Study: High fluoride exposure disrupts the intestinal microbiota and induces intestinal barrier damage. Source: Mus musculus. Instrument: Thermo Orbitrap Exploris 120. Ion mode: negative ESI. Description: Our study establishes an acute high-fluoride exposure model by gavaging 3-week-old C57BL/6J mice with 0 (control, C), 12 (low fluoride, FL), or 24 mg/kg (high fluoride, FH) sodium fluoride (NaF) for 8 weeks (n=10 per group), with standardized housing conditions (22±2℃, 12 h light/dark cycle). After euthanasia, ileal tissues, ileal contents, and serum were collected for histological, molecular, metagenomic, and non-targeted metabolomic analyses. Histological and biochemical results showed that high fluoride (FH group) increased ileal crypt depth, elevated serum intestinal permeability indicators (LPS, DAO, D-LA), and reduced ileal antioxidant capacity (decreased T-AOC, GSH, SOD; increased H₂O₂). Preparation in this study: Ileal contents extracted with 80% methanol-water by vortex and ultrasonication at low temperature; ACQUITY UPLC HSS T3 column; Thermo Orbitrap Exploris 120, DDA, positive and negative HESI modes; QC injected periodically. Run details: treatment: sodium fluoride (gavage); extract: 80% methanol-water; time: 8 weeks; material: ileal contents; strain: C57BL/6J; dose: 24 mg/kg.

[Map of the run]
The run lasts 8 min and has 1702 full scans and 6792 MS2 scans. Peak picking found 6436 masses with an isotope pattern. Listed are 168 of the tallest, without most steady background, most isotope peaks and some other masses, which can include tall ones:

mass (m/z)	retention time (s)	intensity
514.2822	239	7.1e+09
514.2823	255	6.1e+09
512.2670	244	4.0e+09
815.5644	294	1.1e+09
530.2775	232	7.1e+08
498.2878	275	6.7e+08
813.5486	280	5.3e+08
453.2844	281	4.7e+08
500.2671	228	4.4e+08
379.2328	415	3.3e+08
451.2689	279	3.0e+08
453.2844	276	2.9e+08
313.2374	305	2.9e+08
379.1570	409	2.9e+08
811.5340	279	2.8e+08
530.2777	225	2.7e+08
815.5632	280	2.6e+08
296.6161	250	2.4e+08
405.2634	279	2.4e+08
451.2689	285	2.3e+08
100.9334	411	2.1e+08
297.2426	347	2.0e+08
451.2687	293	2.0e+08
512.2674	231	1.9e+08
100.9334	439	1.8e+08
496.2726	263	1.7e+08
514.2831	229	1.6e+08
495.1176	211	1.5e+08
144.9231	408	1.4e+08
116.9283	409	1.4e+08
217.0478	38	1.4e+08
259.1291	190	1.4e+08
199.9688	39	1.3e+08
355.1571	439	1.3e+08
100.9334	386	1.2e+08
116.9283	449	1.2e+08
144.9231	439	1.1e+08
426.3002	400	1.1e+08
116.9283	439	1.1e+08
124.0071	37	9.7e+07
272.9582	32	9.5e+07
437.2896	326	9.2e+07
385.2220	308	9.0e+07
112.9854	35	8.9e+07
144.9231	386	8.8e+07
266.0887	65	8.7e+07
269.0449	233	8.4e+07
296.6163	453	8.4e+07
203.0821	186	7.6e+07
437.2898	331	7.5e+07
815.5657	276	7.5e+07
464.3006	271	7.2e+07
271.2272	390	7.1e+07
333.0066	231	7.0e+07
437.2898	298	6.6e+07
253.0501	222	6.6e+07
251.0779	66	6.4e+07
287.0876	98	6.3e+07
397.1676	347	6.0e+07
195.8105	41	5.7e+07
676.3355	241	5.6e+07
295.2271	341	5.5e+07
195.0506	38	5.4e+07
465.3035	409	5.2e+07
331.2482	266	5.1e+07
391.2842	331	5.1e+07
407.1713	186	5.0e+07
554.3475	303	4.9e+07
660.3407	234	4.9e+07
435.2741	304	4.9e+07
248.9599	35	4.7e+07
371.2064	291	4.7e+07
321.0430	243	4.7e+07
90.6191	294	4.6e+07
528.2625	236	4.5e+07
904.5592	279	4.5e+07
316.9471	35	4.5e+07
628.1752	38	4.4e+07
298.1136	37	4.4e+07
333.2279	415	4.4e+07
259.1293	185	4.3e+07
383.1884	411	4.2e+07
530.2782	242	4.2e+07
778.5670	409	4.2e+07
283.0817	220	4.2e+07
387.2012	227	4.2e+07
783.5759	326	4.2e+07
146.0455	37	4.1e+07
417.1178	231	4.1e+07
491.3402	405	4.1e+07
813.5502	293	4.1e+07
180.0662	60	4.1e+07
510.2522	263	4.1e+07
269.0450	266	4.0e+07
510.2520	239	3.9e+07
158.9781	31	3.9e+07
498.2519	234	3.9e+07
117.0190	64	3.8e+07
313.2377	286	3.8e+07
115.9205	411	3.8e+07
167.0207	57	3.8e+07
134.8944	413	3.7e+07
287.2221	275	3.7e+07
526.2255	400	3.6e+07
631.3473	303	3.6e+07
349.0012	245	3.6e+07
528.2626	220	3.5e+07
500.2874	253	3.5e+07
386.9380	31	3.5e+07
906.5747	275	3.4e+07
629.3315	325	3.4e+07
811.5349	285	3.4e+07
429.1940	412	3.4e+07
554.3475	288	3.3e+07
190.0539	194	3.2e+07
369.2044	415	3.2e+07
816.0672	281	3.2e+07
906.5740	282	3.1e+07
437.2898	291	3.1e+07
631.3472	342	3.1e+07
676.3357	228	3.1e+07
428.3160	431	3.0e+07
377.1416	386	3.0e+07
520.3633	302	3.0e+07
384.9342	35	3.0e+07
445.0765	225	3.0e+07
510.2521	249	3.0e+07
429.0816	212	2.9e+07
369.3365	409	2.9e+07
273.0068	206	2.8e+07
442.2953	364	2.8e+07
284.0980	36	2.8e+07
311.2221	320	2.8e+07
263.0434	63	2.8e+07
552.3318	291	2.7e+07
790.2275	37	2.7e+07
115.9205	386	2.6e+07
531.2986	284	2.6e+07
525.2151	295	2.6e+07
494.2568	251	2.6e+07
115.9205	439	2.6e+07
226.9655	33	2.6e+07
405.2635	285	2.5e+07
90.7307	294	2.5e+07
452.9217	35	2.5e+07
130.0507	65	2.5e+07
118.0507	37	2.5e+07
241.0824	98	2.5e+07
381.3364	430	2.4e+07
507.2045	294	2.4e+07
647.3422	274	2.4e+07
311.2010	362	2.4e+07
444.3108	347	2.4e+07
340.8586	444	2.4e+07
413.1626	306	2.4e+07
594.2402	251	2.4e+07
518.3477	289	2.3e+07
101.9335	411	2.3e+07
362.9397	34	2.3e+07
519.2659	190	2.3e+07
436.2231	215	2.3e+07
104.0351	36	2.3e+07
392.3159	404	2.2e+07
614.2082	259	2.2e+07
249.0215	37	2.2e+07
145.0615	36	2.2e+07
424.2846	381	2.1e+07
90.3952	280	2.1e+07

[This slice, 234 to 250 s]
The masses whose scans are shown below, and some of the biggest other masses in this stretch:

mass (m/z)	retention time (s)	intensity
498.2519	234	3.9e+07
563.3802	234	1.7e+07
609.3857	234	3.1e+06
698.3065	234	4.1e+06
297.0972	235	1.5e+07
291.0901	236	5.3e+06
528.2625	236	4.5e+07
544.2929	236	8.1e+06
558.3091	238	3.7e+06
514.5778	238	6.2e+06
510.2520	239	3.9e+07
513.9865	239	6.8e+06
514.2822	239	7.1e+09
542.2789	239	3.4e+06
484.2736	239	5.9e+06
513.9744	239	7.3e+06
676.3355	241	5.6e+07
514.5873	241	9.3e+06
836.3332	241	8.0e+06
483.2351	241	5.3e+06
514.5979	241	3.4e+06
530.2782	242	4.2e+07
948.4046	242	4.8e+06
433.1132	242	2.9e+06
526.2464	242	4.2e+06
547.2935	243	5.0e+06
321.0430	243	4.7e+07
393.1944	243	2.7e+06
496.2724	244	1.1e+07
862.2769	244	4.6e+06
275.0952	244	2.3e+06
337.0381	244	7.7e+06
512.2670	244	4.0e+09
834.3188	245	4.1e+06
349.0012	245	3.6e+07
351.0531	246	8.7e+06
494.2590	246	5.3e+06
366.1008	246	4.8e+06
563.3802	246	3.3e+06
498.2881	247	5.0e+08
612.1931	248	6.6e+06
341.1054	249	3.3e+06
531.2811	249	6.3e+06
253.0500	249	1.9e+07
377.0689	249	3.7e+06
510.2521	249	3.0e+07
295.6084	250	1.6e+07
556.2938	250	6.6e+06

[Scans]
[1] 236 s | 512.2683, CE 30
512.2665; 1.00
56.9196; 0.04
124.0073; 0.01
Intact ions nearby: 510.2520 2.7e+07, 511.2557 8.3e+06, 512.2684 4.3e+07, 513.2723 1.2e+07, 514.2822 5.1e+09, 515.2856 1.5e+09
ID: Tentative composition C26H42NO7S-. Another ion of the same compound would help confirm this.

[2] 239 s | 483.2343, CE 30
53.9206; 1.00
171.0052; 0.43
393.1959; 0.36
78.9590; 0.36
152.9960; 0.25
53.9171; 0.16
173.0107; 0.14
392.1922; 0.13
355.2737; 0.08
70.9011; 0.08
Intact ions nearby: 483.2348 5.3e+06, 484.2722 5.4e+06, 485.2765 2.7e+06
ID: Tentative composition C21H40O10P-. This scan alone may not settle the call. Much of the strong signal is not assigned to this ion.

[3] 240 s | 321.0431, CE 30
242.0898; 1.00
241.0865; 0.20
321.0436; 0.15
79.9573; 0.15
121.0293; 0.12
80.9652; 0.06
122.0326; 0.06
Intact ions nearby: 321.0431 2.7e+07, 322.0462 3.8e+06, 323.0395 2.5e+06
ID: Likely formula C15H14O6S ([M-H]-, ion C15H13O6S-). Much of the strong signal is not assigned to this ion.

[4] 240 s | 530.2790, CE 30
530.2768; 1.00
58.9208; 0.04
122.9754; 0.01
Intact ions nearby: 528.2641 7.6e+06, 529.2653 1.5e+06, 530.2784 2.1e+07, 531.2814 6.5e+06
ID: Tentative composition C26H44NO8S-.

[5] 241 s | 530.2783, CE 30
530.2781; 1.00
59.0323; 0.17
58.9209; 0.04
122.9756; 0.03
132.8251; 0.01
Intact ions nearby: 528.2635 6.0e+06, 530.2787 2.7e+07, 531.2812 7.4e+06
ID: Tentative composition C26H44NO8S-. This scan alone may not settle the call.

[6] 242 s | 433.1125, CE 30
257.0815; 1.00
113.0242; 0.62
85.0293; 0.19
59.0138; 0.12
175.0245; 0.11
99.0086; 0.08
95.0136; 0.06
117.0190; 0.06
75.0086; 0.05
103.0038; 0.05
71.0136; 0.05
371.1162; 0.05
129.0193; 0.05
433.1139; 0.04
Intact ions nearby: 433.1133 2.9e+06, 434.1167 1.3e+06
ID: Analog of Chrysophanol glucuronide (Cc1cc(O)c2c(c1)C(=O)c1cccc(OC3OC(C(=O)O)C(O)C(O)C3O)c1C2=O); mass difference +4.0313, +H4. That gives C21H22O10 ([M-H]-). Suggests four more hydrogens. The link is tentative.
Peaks: m/z 433.1139 C21H21O10- precursor | m/z 257.0815 C15H13O4- | m/z 175.0245 C6H7O6- | m/z 129.0193 C5H5O4- | m/z 117.0190 C4H5O4- | m/z 113.0242 C5H5O3- | m/z 103.0038 C3H3O4- | m/z 99.0086 C4H3O3- | m/z 95.0136 C5H3O2- | m/z 85.0293 C4H5O2- | m/z 75.0086 C2H3O3- | m/z 71.0136 C3H3O2- | m/z 59.0138 C2H3O2-

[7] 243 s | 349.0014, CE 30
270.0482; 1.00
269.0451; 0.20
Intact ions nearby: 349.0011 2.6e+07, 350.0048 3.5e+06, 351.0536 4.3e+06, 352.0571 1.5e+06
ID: Tentative composition C15H9O8S-. Much of the strong signal is not assigned to this ion.

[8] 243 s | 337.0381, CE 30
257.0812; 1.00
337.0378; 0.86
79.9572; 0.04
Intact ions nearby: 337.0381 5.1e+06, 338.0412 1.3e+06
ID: Likely formula C15H14O7S ([M-H]-, ion C15H13O7S-). Estimated probability 0.98.
Peaks: m/z 337.0378 C15H13O7S- precursor | m/z 257.0812 C15H13O4- loss of SO3

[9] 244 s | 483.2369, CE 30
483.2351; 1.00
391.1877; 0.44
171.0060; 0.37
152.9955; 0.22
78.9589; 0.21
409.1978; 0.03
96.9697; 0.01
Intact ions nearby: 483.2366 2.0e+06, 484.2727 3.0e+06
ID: Likely formula C21H41O10P ([M-H]-, ion C21H40O10P-). Estimated probability 0.80. Class: Glycerophospholipids.
Peaks: m/z 483.2351 C21H40O10P- precursor | m/z 409.1978 C18H34O8P- loss of C3H6O2 | m/z 391.1877 C18H32O7P- loss of C3H8O3 | m/z 171.0060 C3H8O6P- | m/z 152.9955 C3H6O5P- | m/z 78.9589 O3P-

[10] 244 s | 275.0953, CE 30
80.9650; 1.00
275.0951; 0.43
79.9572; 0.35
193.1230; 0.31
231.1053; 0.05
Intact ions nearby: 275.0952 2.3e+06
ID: The ion is C12H19O5S-. Estimated probability 1.00.
Peaks: m/z 275.0951 C12H19O5S- precursor | m/z 231.1053 C11H19O3S- loss of CO2 | m/z 193.1230 C12H17O2- loss of H2O3S | m/z 80.9650 HO3S-

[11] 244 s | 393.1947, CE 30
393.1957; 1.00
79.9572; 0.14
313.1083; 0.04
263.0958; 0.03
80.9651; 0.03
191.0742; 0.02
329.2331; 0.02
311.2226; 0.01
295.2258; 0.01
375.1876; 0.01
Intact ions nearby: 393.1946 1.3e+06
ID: Likely formula C18H34O7S ([M-H]-, ion C18H33O7S-). This scan alone may not settle the call. Estimated probability 0.92.
Peaks: m/z 393.1957 C18H33O7S- precursor | m/z 329.2331 C18H33O5- loss of O2S | m/z 311.2226 C18H31O4- loss of H2O3S | m/z 263.0958 C11H19O5S- | m/z 191.0742 C8H15O3S- | m/z 80.9651 HO3S-

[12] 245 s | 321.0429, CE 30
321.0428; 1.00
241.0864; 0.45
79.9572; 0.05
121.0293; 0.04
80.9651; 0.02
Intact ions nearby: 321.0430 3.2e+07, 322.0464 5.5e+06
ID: Likely formula C15H14O6S ([M-H]-, ion C15H13O6S-). Estimated probability 0.99.
Candidates for C15H14O6S [M-H]-, with the chance of each: O=S(=O)(O)Oc1ccc(C2COc3cc(O)ccc3C2)cc1: 44% | O=S(=O)(O)Oc1ccc2c(c1)OCC(c1ccc(O)cc1)C2 (in silico): 3% | other: 53%
Peaks: m/z 321.0428 C15H13O6S- precursor | m/z 241.0864 C15H13O3- loss of SO3 | m/z 121.0293 C7H5O2-

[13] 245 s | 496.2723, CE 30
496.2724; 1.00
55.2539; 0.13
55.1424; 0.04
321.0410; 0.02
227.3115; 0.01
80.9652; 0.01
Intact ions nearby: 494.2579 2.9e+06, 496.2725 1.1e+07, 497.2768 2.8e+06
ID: Tentative composition C26H42NO6S-. Another ion of the same compound would help confirm this.

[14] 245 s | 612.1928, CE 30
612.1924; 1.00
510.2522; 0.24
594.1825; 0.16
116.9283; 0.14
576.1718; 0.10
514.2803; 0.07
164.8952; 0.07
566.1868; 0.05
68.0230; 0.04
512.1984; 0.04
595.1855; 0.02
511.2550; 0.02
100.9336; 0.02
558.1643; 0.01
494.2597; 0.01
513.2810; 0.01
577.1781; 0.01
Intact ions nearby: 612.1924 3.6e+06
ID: Neutral losses: H2O to 594.1825, 2 H2O to 576.1718, CH2O2 to 566.1868.

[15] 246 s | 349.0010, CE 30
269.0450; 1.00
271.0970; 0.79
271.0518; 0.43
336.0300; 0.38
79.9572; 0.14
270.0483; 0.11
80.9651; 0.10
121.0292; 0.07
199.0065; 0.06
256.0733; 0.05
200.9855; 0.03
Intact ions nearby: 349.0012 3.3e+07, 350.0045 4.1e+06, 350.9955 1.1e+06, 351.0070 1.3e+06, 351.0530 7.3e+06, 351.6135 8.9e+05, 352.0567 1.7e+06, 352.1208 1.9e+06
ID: Likely formula C15H10O8S ([M-H]-, ion C15H9O8S-). Much of the strong signal is not assigned to this ion.

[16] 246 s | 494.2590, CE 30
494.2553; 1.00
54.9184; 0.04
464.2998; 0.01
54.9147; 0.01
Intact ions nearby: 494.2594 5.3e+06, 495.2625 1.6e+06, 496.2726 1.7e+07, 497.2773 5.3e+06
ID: Tentative composition C26H40NO6S-. Possibly formed in the source.

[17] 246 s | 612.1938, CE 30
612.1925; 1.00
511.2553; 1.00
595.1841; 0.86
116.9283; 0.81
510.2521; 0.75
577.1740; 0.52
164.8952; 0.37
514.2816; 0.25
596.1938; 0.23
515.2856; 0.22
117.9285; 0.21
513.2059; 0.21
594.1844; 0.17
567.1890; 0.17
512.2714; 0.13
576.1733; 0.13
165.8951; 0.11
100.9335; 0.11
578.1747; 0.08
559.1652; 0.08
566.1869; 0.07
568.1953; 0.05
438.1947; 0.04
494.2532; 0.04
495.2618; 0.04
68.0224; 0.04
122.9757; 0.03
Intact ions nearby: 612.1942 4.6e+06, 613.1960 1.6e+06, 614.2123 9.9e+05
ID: Neutral losses: H2O to 594.1844, 2 H2O to 576.1733.

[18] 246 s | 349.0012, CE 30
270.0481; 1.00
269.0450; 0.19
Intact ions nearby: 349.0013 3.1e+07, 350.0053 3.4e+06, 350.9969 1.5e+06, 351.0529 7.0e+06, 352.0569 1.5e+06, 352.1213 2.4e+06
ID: Tentative composition C15H9O8S-. Much of the strong signal is not assigned to this ion.

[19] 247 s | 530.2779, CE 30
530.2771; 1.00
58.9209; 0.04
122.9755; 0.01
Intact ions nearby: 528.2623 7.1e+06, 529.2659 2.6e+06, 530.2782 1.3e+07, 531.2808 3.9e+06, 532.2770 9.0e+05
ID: Likely formula C26H45NO8S ([M-H]-, ion C26H44NO8S-).

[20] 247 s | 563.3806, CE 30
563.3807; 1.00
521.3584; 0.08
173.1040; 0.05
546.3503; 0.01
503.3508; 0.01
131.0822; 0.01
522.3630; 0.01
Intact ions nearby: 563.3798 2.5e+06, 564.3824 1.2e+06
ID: Likely Arg-CA, CC(CCC(=O)NC(CCCNC(=N)N)C(=O)O)C1CCC2C3C(O)CC4CC(O)CCC4(C)C3CC(O)C12C or a close isomer (C30H52N4O6, [M-H]-). Estimated probability 0.88. Class: Steroids and steroid derivatives.
Peaks: m/z 563.3807 C30H51N4O6- precursor | m/z 521.3584 C29H49N2O6- loss of CH2N2 | m/z 173.1040 C6H13N4O2- | m/z 131.0822 C5H11N2O2-

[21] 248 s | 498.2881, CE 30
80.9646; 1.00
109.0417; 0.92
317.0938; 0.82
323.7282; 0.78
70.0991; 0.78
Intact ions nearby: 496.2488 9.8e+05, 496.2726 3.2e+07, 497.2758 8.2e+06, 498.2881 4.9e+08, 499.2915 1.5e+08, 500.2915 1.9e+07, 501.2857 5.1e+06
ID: Tentative composition C26H44NO6S-. Much of the strong signal is not assigned to this ion.

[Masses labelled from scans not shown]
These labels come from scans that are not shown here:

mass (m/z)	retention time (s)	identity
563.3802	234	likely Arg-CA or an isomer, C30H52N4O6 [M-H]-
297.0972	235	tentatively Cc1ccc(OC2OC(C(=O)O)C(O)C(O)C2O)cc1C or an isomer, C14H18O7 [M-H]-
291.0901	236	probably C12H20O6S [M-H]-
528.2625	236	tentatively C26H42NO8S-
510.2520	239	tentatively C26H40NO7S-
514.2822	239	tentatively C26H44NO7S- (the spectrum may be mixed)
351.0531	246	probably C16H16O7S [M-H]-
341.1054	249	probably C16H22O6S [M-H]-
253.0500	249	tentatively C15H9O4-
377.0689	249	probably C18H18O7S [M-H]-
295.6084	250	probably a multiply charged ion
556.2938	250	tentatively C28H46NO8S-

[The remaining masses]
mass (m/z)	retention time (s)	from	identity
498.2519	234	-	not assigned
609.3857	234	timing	probably [M+HCOO]- of the molecule that gives 563.3802 (likely Arg-CA or an isomer)
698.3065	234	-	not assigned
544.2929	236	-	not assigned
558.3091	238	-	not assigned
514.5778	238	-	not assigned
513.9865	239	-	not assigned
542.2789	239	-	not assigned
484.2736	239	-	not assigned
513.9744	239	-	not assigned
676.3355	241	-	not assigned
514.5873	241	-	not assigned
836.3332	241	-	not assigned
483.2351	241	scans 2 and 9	probably C21H41O10P [M-H]-
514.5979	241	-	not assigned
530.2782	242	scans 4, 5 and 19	probably C26H45NO8S [M-H]-
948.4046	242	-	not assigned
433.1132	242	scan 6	probably C21H22O10 [M-H]-
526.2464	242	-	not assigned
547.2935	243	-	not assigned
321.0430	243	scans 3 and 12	probably C15H14O6S [M-H]- (the spectrum may be mixed)
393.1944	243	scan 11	probably C18H34O7S [M-H]-
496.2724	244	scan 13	tentatively C26H42NO6S-
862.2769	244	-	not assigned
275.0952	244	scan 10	C12H19O5S-
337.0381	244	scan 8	probably C15H14O7S [M-H]-
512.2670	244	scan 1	tentatively C26H42NO7S-
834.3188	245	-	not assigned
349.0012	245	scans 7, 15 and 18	probably C15H10O8S [M-H]- (the spectrum may be mixed)
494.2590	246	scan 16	tentatively C26H40NO6S-
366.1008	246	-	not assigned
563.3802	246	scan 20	likely Arg-CA or an isomer, C30H52N4O6 [M-H]-
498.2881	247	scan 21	tentatively C26H44NO6S- (the spectrum may be mixed)
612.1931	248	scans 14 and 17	not assigned
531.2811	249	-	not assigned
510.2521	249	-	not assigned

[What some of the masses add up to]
- At 234 s, 2 masses probably come from one molecule, likely Arg-CA or an isomer (C30H52N4O6): 563.3802 [M-H]- and 609.3857 [M+HCOO]-.